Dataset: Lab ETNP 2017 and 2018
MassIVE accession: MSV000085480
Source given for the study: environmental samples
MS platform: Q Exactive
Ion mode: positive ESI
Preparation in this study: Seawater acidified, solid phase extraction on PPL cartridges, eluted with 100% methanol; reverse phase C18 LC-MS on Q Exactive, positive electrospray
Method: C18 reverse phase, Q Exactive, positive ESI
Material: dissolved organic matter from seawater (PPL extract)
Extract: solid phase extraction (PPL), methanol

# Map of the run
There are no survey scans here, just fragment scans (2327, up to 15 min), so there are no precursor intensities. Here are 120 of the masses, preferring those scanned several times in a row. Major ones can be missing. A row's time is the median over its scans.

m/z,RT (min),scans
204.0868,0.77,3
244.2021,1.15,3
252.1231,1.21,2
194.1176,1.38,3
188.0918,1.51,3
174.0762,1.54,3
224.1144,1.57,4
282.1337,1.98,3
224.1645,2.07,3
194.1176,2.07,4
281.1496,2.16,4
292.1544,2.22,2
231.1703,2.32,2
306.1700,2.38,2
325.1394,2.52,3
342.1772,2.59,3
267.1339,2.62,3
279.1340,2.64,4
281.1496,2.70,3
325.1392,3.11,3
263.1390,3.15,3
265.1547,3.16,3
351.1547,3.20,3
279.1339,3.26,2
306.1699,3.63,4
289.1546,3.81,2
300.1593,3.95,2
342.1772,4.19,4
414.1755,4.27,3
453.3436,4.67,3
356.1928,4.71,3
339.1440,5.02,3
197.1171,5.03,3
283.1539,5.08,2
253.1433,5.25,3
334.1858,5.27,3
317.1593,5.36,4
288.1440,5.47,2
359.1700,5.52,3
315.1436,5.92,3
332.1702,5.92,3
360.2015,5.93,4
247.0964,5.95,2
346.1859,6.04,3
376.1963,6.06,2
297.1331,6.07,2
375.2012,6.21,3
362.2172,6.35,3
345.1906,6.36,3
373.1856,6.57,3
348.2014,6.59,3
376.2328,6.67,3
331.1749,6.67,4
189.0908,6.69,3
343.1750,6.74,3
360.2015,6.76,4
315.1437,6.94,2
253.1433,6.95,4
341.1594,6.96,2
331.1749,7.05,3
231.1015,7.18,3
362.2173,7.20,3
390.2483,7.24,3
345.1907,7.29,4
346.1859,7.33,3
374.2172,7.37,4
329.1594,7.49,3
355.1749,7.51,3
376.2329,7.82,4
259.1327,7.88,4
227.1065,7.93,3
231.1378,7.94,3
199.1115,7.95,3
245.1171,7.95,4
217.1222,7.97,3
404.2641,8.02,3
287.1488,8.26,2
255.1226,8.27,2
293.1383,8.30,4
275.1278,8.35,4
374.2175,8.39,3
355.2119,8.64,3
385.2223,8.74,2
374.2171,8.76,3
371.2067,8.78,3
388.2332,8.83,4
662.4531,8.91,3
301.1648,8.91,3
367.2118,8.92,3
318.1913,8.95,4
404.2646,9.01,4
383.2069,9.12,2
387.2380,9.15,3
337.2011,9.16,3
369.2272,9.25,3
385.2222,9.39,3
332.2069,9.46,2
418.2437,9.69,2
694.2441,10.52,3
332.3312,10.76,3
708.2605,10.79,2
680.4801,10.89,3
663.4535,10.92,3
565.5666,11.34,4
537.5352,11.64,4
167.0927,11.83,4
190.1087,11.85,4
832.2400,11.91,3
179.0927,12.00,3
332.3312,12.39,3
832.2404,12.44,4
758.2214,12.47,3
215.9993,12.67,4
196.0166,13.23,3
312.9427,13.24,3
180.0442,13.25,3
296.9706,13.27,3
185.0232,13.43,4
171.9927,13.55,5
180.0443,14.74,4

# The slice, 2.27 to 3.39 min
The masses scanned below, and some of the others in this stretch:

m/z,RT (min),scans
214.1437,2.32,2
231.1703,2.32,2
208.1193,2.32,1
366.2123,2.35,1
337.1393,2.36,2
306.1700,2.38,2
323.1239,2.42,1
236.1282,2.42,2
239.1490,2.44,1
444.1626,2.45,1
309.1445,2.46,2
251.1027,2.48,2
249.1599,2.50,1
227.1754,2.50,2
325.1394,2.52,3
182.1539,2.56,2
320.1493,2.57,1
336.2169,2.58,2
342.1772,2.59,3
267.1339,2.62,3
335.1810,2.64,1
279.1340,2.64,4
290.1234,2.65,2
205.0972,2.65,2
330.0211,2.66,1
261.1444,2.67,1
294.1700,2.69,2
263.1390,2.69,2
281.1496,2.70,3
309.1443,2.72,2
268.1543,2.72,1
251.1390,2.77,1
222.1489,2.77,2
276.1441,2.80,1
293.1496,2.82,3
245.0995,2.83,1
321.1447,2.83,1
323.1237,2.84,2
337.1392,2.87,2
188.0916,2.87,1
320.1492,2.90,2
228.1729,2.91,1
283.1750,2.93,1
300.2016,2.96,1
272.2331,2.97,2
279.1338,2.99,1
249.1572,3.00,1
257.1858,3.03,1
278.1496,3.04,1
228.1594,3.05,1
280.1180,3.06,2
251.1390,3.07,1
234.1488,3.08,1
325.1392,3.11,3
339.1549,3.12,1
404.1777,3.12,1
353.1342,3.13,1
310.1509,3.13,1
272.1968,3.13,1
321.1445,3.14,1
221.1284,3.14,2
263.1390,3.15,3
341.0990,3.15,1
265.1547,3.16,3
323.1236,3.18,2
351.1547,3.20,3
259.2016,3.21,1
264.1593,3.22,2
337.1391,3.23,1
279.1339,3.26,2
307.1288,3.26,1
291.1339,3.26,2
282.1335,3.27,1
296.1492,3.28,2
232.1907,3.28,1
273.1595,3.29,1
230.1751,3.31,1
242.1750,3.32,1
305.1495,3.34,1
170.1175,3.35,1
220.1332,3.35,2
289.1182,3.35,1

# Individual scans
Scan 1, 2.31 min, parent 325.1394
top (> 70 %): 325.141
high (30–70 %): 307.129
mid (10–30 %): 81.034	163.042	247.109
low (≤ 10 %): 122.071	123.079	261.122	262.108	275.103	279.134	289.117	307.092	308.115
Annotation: Composition C15H21N2O6+; not identified further.
Fragment ions:
- 325.141 C15H21N2O6+ (precursor)
- 307.129 C15H19N2O5+
- 279.134 C14H19N2O4+
- 275.103 C14H15N2O4+
- 262.108 C14H16NO4+
- 81.034 C5H5O+

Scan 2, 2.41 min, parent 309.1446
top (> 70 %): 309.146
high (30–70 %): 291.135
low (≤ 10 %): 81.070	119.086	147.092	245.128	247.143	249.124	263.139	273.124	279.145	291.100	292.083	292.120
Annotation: Composition C15H21N2O5+; not identified further.
Fragment ions:
- 309.146 C15H21N2O5+ (precursor)
- 291.135 C15H19N2O4+
- 273.124 C15H17N2O3+
- 263.139 C14H19N2O3+
- 249.124 C13H17N2O3+
- 247.143 C14H19N2O2+
- 245.128 C14H17N2O2+
- 147.092 C9H11N2+
- 119.086 C9H11+
- 81.070 C6H9+

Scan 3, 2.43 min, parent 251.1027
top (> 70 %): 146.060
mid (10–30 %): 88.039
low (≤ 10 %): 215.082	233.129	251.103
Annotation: C12H15N2O4+; most likely C12H14N2O4 as [M+H]+. No structure assigned.
Candidates for C12H14N2O4 [M+H]+, with the chance of each:
- COC(=O)C(N)CC1(O)C(=O)Nc2ccccc21 (in silico), p=0.10
- none of these, p=0.90
Fragment ions:
- 251.103 C12H15N2O4+ (precursor)
- 146.060 C9H8NO+
- 88.039 C3H6NO2+

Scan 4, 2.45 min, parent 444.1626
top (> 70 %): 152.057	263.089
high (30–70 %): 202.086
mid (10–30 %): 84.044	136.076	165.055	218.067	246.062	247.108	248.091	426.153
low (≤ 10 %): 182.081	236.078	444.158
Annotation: C19H22N7O6+; most likely C19H21N7O6 as [M+H]+. No structure assigned.
Fragment ions:
- 444.158 C19H22N7O6+ (precursor)
- 426.153 C19H20N7O5+
- 263.089 C10H11N6O3+
- 248.091 C13H14NO4+
- 247.108 C13H15N2O3+
- 246.062 C10H8N5O3+
- 236.078 C9H10N5O3+
- 218.067 C9H8N5O2+
- 202.086 C12H12NO2+
- 182.081 C9H12NO3+
- 165.055 C9H9O3+
- 152.057 C5H6N5O+
- 136.076 C8H10NO+
- 84.044 C4H6NO+

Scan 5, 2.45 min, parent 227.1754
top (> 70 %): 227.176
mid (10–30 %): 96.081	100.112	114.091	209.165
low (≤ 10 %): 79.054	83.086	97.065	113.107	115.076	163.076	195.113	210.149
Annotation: Composition C12H23N2O2+; not identified further.
Fragment ions:
- 227.176 C12H23N2O2+ (precursor)
- 209.165 C12H21N2O+
- 114.091 C6H12NO+
- 113.107 C6H13N2+
- 100.112 C6H14N+
- 96.081 C6H10N+
- 79.054 C6H7+

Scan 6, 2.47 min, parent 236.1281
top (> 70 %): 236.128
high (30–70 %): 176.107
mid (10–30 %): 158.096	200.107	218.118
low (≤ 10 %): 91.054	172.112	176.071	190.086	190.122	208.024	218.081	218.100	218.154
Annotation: C13H18NO3+; most likely C13H17NO3 as [M+H]+. No structure assigned.
Fragment ions:
- 236.128 C13H18NO3+ (precursor)
- 218.118 C13H16NO2+
- 200.107 C13H14NO+
- 190.122 C12H16NO+
- 190.086 C11H12NO2+
- 176.107 C11H14NO+
- 176.071 C10H10NO2+
- 172.112 C12H14N+
- 158.096 C11H12N+
- 91.054 C7H7+

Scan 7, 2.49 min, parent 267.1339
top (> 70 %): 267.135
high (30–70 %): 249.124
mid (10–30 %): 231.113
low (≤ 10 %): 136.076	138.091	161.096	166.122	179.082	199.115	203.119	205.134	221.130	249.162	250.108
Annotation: C13H19N2O4+; most likely C13H18N2O4 as [M+H]+. No structure assigned.
Fragment ions:
- 267.135 C13H19N2O4+ (precursor)
- 250.108 C13H16NO4+
- 249.124 C13H17N2O3+
- 231.113 C13H15N2O2+
- 205.134 C12H17N2O+
- 179.082 C9H11N2O2+
- 166.122 C10H16NO+
- 161.096 C11H13O+
- 138.091 C8H12NO+
- 136.076 C8H10NO+

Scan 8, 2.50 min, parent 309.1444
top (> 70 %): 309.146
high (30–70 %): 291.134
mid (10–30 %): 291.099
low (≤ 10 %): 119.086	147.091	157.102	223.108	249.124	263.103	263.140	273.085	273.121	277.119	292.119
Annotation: Composition C15H21N2O5+; not identified further.
Fragment ions:
- 309.146 C15H21N2O5+ (precursor)
- 292.119 C15H18NO5+
- 291.134 C15H19N2O4+
- 277.119 C14H17N2O4+
- 263.103 C13H15N2O4+
- 249.124 C13H17N2O3+
- 223.108 C11H15N2O3+
- 157.102 C12H13+
- 147.091 C9H11N2+
- 119.086 C9H11+

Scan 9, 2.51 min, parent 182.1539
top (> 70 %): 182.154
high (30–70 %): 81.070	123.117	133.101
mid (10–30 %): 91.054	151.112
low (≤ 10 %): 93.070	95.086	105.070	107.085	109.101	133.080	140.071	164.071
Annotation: Composition C11H20NO+; not identified further.
Fragment ions:
- 182.154 C11H20NO+ (precursor)
- 151.112 C10H15O+
- 133.101 C10H13+
- 123.117 C9H15+
- 109.101 C8H13+
- 107.085 C8H11+
- 105.070 C8H9+
- 95.086 C7H11+
- 93.070 C7H9+
- 91.054 C7H7+
- 81.070 C6H9+

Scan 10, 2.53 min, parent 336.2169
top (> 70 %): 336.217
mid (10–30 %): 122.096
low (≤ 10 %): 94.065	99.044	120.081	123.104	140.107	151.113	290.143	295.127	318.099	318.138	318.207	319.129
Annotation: C19H30NO4+; most likely C19H29NO4 as [M+H]+. No structure assigned.
Fragment ions:
- 336.217 C19H30NO4+ (precursor)
- 318.207 C19H28NO3+
- 151.113 C10H15O+
- 140.107 C8H14NO+
- 122.096 C8H12N+
- 120.081 C8H10N+
- 99.044 C5H7O2+
- 94.065 C6H8N+

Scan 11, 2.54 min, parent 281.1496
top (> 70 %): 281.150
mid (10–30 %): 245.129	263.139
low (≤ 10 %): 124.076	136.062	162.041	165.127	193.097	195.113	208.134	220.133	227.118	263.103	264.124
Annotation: Composition C14H21N2O4+; not identified further.
Fragment ions:
- 281.150 C14H21N2O4+ (precursor)
- 263.139 C14H19N2O3+
- 245.129 C14H17N2O2+
- 227.118 C14H15N2O+
- 220.133 C13H18NO2+
- 208.134 C12H18NO2+
- 195.113 C10H15N2O2+
- 193.097 C10H13N2O2+
- 165.127 C11H17O+
- 124.076 C7H10NO+

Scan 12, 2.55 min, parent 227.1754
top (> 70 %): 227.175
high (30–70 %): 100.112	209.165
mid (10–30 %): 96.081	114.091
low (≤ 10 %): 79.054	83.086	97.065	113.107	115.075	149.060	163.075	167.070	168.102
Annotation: Composition C12H23N2O2+; not identified further.
Fragment ions:
- 227.175 C12H23N2O2+ (precursor)
- 209.165 C12H21N2O+
- 114.091 C6H12NO+
- 113.107 C6H13N2+
- 100.112 C6H14N+
- 96.081 C6H10N+
- 83.086 C6H11+
- 79.054 C6H7+

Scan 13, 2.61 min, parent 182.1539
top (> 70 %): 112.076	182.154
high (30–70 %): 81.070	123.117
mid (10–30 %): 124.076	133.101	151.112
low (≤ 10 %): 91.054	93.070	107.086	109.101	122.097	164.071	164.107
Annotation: C11H20NO+; most likely C11H19NO as [M+H]+. No structure assigned.
Fragment ions:
- 182.154 C11H20NO+ (precursor)
- 151.112 C10H15O+
- 133.101 C10H13+
- 124.076 C7H10NO+
- 123.117 C9H15+
- 122.097 C8H12N+
- 112.076 C6H10NO+
- 109.101 C8H13+
- 107.086 C8H11+
- 93.070 C7H9+
- 91.054 C7H7+
- 81.070 C6H9+

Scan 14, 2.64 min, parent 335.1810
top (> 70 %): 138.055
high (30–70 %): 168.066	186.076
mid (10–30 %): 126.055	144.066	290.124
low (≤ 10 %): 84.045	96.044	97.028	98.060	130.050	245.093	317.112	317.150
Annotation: Ion formula probably C14H27N2O7+.
Fragment ions:
- 290.124 C12H20NO7+
- 186.076 C8H12NO4+
- 168.066 C8H10NO3+
- 144.066 C6H10NO3+
- 138.055 C7H8NO2+
- 126.055 C6H8NO2+
- 98.060 C5H8NO+

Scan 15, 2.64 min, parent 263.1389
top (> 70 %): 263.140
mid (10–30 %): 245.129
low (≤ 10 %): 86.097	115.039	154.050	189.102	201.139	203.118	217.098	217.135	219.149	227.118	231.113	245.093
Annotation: Composition C14H19N2O3+; not identified further.
Fragment ions:
- 263.140 C14H19N2O3+ (precursor)
- 245.129 C14H17N2O2+
- 231.113 C13H15N2O2+
- 227.118 C14H15N2O+
- 219.149 C13H19N2O+
- 203.118 C12H15N2O+
- 201.139 C13H17N2+
- 189.102 C11H13N2O+
- 154.050 C7H8NO3+
- 115.039 C5H7O3+
- 86.097 C5H12N+

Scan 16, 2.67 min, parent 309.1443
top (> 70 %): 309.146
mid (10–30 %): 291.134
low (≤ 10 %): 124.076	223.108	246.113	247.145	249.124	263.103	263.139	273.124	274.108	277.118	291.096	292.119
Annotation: Composition C15H21N2O5+; not identified further.
Fragment ions:
- 309.146 C15H21N2O5+ (precursor)
- 292.119 C15H18NO5+
- 291.134 C15H19N2O4+
- 277.118 C14H17N2O4+
- 274.108 C15H16NO4+
- 273.124 C15H17N2O3+
- 263.139 C14H19N2O3+
- 263.103 C13H15N2O4+
- 249.124 C13H17N2O3+
- 247.145 C14H19N2O2+
- 246.113 C14H16NO3+
- 223.108 C11H15N2O3+
- 124.076 C7H10NO+

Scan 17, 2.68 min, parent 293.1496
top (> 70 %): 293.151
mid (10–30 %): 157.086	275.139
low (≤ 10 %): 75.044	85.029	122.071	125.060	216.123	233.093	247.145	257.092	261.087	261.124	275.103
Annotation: Composition C15H21N2O4+; not identified further. Possibly formed in the source.
Fragment ions:
- 293.151 C15H21N2O4+ (precursor)
- 275.139 C15H19N2O3+
- 261.124 C14H17N2O3+
- 233.093 C12H13N2O3+
- 216.123 C10H18NO4+
- 157.086 C8H13O3+
- 125.060 C7H9O2+
- 85.029 C4H5O2+
- 75.044 C3H7O2+

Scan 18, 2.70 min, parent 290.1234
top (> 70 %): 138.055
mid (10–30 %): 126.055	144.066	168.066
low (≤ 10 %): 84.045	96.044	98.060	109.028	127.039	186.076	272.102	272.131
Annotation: Composition C12H20NO7+; not identified further. Class: Organooxygen compounds.
Fragment ions:
- 186.076 C8H12NO4+
- 168.066 C8H10NO3+
- 144.066 C6H10NO3+
- 138.055 C7H8NO2+
- 126.055 C6H8NO2+
- 98.060 C5H8NO+
- 96.044 C5H6NO+

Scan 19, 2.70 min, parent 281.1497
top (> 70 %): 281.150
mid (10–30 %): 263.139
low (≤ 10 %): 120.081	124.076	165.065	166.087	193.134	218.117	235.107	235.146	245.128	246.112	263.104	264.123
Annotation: Composition C14H21N2O4+; not identified further.
Candidates for C14H20N2O4 [M+H]+, with the chance of each:
- NCCCC(NC(Cc1ccccc1)C(=O)O)C(=O)O, p=0.10
- none of these, p=0.90
Fragment ions:
- 281.150 C14H21N2O4+ (precursor)
- 264.123 C14H18NO4+
- 263.139 C14H19N2O3+
- 246.112 C14H16NO3+
- 245.128 C14H17N2O2+
- 235.107 C12H15N2O3+
- 218.117 C13H16NO2+
- 193.134 C11H17N2O+
- 166.087 C9H12NO2+
- 165.065 C8H9N2O2+
- 124.076 C7H10NO+
- 120.081 C8H10N+

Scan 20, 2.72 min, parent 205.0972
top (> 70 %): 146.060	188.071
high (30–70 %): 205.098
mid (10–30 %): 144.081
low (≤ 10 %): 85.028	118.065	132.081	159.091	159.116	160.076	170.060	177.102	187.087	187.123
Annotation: [M+H]+, C11H12N2O2, c1[nH]c2ccccc2c1CC(N)C(=O)O, Tryptophan [level 2] The spectrum does not separate it from O=C(O)CNCc1c[nH]c2ccccc12.
Fragment ions:
- 205.098 C11H13N2O2+ (precursor)
- 188.071 C11H10NO2+
- 170.060 C11H8NO+
- 160.076 C10H10NO+
- 159.091 C10H11N2+
- 146.060 C9H8NO+
- 144.081 C10H10N+
- 132.081 C9H10N+
- 118.065 C8H8N+

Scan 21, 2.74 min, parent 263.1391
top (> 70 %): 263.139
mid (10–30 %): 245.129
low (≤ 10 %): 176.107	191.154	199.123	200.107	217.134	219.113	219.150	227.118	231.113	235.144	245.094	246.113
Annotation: Composition C14H19N2O3+; not identified further. Possibly formed in the source.
Fragment ions:
- 263.139 C14H19N2O3+ (precursor)
- 246.113 C14H16NO3+
- 245.129 C14H17N2O2+
- 235.144 C13H19N2O2+
- 231.113 C13H15N2O2+
- 227.118 C14H15N2O+
- 219.150 C13H19N2O+
- 219.113 C12H15N2O2+
- 217.134 C13H17N2O+
- 200.107 C13H14NO+
- 199.123 C13H15N2+
- 191.154 C12H19N2+
- 176.107 C11H14NO+

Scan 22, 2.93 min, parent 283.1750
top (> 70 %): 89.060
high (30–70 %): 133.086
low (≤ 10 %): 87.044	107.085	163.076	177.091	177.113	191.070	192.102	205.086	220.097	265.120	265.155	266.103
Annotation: Likely Hexaethylene glycol, OCCOCCOCCOCCOCCOCCO (C12H26O7, [M+H]+). Class: Organooxygen compounds.
Candidates for C12H26O7 [M+H]+, with the chance of each:
- Hexaethylene glycol, OCCOCCOCCOCCOCCOCCO, p=0.82
- none of these, p=0.18
Fragment ions:
- 177.113 C8H17O4+
- 133.086 C6H13O3+
- 89.060 C4H9O2+

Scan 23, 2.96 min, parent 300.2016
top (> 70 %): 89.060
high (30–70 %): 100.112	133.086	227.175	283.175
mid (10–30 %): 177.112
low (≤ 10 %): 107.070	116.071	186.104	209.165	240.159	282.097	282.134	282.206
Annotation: Elutes with scan 22, and the two masses fit one molecule, C12H26O7, as [M+H]+ there and [M+NH4]+ here. So this ion is probably C12H30NO7+.
Fragment ions:
- 283.175 C12H27O7+
- 133.086 C6H13O3+
- 107.070 C4H11O3+
- 89.060 C4H9O2+

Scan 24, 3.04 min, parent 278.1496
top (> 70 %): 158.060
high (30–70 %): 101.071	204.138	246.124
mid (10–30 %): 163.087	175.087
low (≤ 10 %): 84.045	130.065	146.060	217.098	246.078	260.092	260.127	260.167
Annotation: Ion formula probably C14H20N3O3+.
Fragment ions:
- 246.124 C13H16N3O2+
- 217.098 C12H13N2O2+
- 204.138 C13H18NO+
- 175.087 C10H11N2O+
- 163.087 C9H11N2O+
- 158.060 C10H8NO+
- 146.060 C9H8NO+
- 130.065 C9H8N+
- 101.071 C4H9N2O+
- 84.045 C4H6NO+

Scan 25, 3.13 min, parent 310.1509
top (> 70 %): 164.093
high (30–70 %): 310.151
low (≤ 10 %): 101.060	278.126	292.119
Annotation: Composition C13H20N5O4+; not identified further.
Fragment ions:
- 310.151 C13H20N5O4+ (precursor)
- 164.093 C7H10N5+

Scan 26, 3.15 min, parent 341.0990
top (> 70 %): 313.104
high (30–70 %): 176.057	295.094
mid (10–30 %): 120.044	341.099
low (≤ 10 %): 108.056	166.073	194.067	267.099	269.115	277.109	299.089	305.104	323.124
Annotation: Tentatively Nc1nc2ncc(CN(C=O)c3ccc(C(=O)O)cc3)nc2c(=O)[nH]1 (C15H12N6O4, [M+H]+).
Candidates for C15H12N6O4 [M+H]+, with the chance of each:
- Nc1nc2ncc(CN(C=O)c3ccc(C(=O)O)cc3)nc2c(=O)[nH]1, p=0.54
- Nc1nc2ncc(CNc3ccc(C(=O)C(=O)O)cc3)nc2c(=O)[nH]1, p=0.05
- none of these, p=0.41
Fragment ions:
- 341.099 C15H13N6O4+ (precursor)
- 313.104 C14H13N6O3+
- 299.089 C13H11N6O3+
- 295.094 C14H11N6O2+
- 269.115 C13H13N6O+
- 267.099 C13H11N6O+
- 194.067 C7H8N5O2+
- 176.057 C7H6N5O+
- 120.044 C7H6NO+
- 108.056 C5H6N3+

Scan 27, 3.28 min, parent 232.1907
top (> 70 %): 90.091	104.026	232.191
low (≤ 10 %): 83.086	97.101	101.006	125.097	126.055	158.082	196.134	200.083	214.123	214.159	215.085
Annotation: C12H26NO3+; most likely C12H25NO3 as [M+H]+. No structure assigned.
Fragment ions:
- 232.191 C12H26NO3+ (precursor)
- 125.097 C8H13O+
- 97.101 C7H13+
- 90.091 C4H12NO+
- 83.086 C6H11+

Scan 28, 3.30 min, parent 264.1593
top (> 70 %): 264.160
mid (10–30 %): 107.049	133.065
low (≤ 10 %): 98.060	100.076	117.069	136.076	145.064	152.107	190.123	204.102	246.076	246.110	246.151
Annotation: Composition C15H22NO3+; not identified further.
Fragment ions:
- 264.160 C15H22NO3+ (precursor)
- 204.102 C12H14NO2+
- 190.123 C12H16NO+
- 152.107 C9H14NO+
- 145.064 C10H9O+
- 136.076 C8H10NO+
- 133.065 C9H9O+
- 117.069 C9H9+
- 107.049 C7H7O+
- 100.076 C5H10NO+
- 98.060 C5H8NO+

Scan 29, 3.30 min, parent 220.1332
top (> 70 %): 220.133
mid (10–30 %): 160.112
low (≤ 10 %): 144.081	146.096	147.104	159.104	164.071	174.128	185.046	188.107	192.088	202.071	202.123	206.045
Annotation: C13H18NO2+; most likely C13H17NO2 as [M+H]+. No structure assigned.
Fragment ions:
- 220.133 C13H18NO2+ (precursor)
- 202.123 C13H16NO+
- 188.107 C12H14NO+
- 174.128 C12H16N+
- 164.071 C9H10NO2+
- 160.112 C11H14N+
- 147.104 C10H13N+•
- 146.096 C10H12N+

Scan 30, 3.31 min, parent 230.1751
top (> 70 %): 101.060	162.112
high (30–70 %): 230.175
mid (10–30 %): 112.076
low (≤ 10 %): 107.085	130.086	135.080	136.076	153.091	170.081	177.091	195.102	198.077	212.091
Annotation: C12H24NO3+; most likely C12H23NO3 as [M+H]+. No structure assigned.
Fragment ions:
- 230.175 C12H24NO3+ (precursor)
- 162.112 C7H16NO3+
- 153.091 C9H13O2+
- 135.080 C9H11O+
- 130.086 C6H12NO2+
- 112.076 C6H10NO+
- 107.085 C8H11+
- 101.060 C5H9O2+

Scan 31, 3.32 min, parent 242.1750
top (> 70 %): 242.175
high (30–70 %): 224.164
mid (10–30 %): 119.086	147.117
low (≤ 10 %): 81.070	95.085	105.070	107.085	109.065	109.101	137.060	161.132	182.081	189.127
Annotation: C13H24NO3+; most likely C13H23NO3 as [M+H]+. No structure assigned.
Fragment ions:
- 242.175 C13H24NO3+ (precursor)
- 224.164 C13H22NO2+
- 189.127 C13H17O+
- 161.132 C12H17+
- 147.117 C11H15+
- 119.086 C9H11+
- 109.101 C8H13+
- 109.065 C7H9O+
- 107.085 C8H11+
- 105.070 C8H9+
- 95.085 C7H11+
- 81.070 C6H9+

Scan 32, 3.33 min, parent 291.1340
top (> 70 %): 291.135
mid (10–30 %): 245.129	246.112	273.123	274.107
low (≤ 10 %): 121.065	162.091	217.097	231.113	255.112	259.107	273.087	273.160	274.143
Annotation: Composition C15H19N2O4+; not identified further.
Fragment ions:
- 291.135 C15H19N2O4+ (precursor)
- 274.107 C15H16NO4+
- 273.123 C15H17N2O3+
- 259.107 C14H15N2O3+
- 255.112 C15H15N2O2+
- 246.112 C14H16NO3+
- 245.129 C14H17N2O2+
- 231.113 C13H15N2O2+
- 217.097 C12H13N2O2+
- 162.091 C10H12NO+
- 121.065 C8H9O+

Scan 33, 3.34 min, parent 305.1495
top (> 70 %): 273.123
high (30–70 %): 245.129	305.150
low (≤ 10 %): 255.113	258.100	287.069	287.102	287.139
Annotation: Composition C16H21N2O4+; not identified further.
Fragment ions:
- 305.150 C16H21N2O4+ (precursor)
- 273.123 C15H17N2O3+
- 255.113 C15H15N2O2+
- 245.129 C14H17N2O2+

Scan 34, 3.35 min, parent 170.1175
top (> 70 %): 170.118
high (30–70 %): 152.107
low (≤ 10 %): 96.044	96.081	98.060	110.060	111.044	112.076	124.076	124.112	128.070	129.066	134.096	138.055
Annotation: C9H16NO2+; most likely C9H15NO2 as [M+H]+. No structure assigned.
Fragment ions:
- 170.118 C9H16NO2+ (precursor)
- 152.107 C9H14NO+
- 134.096 C9H12N+
- 128.070 C6H10NO2+
- 124.112 C8H14N+
- 124.076 C7H10NO+
- 112.076 C6H10NO+
- 111.044 C6H7O2+
- 110.060 C6H8NO+
- 98.060 C5H8NO+
- 96.081 C6H10N+
- 96.044 C5H6NO+

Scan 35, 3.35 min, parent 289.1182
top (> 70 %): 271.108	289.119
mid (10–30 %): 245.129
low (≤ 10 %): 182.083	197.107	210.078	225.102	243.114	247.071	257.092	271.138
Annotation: C15H17N2O4+; most likely C15H16N2O4 as [M+H]+. No structure assigned.
Fragment ions:
- 289.119 C15H17N2O4+ (precursor)
- 271.108 C15H15N2O3+
- 257.092 C14H13N2O3+
- 245.129 C14H17N2O2+
- 197.107 C13H13N2+

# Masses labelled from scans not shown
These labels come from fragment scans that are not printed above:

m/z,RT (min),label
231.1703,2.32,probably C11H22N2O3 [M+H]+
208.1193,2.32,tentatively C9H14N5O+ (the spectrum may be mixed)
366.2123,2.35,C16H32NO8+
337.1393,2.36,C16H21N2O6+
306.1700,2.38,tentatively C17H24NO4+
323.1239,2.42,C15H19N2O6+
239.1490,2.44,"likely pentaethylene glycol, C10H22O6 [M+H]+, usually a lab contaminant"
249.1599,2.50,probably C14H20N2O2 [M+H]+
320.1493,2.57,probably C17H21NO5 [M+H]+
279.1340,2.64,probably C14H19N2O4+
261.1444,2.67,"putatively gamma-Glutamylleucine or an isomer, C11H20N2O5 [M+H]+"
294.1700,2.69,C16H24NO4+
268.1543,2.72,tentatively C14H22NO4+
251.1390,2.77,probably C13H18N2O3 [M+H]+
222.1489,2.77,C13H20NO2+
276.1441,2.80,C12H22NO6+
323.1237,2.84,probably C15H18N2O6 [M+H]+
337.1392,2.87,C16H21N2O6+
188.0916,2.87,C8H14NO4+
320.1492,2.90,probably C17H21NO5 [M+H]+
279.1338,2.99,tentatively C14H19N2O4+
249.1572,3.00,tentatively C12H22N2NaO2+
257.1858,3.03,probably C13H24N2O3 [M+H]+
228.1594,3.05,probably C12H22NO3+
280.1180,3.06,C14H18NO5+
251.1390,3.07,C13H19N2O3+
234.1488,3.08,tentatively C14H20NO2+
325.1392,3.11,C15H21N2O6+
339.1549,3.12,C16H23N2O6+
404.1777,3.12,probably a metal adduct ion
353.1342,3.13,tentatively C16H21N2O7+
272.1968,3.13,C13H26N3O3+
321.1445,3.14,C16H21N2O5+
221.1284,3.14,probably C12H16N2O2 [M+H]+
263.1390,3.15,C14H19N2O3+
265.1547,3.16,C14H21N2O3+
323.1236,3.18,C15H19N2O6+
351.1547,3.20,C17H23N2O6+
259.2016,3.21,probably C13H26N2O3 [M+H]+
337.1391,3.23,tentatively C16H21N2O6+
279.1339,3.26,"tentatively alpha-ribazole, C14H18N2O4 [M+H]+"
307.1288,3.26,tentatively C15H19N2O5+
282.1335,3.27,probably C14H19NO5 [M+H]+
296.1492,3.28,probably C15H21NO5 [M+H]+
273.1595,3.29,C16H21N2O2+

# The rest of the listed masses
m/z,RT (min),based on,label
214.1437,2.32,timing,probably [M+H-NH3]+ of the molecule that gives 231.1703 (C11H22N2O3)
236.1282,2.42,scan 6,probably C13H17NO3 [M+H]+
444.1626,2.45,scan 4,probably C19H21N7O6 [M+H]+
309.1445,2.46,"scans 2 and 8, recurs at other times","C15H21N2O5+ (perhaps background, or a peak's tail)"
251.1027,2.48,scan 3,probably C12H14N2O4 [M+H]+
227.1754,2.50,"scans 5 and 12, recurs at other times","C12H23N2O2+ (perhaps background, or a peak's tail)"
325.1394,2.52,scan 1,C15H21N2O6+
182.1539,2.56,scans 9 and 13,probably C11H19NO [M+H]+
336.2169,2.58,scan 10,probably C19H29NO4 [M+H]+
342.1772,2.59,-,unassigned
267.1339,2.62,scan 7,probably C13H18N2O4 [M+H]+
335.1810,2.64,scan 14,tentatively C14H27N2O7+
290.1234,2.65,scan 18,C12H20NO7+
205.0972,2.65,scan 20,"putatively Tryptophan or an isomer, C11H12N2O2 [M+H]+"
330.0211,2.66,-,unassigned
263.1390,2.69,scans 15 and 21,C14H19N2O3+
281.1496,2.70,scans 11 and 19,C14H21N2O4+
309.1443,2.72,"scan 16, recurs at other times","C15H21N2O5+ (perhaps background, or a peak's tail)"
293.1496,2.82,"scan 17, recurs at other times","C15H21N2O4+ (perhaps background, or a peak's tail)"
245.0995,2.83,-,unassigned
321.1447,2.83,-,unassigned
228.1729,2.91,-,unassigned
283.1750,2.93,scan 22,"likely Hexaethylene glycol, C12H26O7 [M+H]+, usually a lab contaminant"
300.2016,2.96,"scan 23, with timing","probably [M+NH4]+ of the molecule that gives 283.1750 (likely Hexaethylene glycol), usually a lab contaminant"
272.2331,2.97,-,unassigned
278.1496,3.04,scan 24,tentatively C14H20N3O3+
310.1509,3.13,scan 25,C13H20N5O4+
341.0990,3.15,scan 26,"tentatively Nc1nc2ncc(CN(C=O)c3ccc(C(=O)O)cc3)nc2c(=O)[nH]1, C15H12N6O4 [M+H]+"
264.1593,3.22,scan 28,C15H22NO3+
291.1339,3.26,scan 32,C15H19N2O4+
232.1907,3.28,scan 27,probably C12H25NO3 [M+H]+
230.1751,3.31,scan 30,probably C12H23NO3 [M+H]+
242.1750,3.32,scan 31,probably C13H23NO3 [M+H]+
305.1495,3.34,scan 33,C16H21N2O4+
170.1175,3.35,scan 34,probably C9H15NO2 [M+H]+
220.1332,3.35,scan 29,probably C13H17NO2 [M+H]+
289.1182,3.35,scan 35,probably C15H16N2O4 [M+H]+

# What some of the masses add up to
- At 2.32 min, 2 masses probably come from one molecule, C11H22N2O3: 231.1703 [M+H]+ and 214.1437 [M+H-NH3]+.
- At 2.93 min, 2 masses probably come from one molecule, likely Hexaethylene glycol (C12H26O7), usually a lab contaminant: 283.1750 [M+H]+ and 300.2016 [M+NH4]+.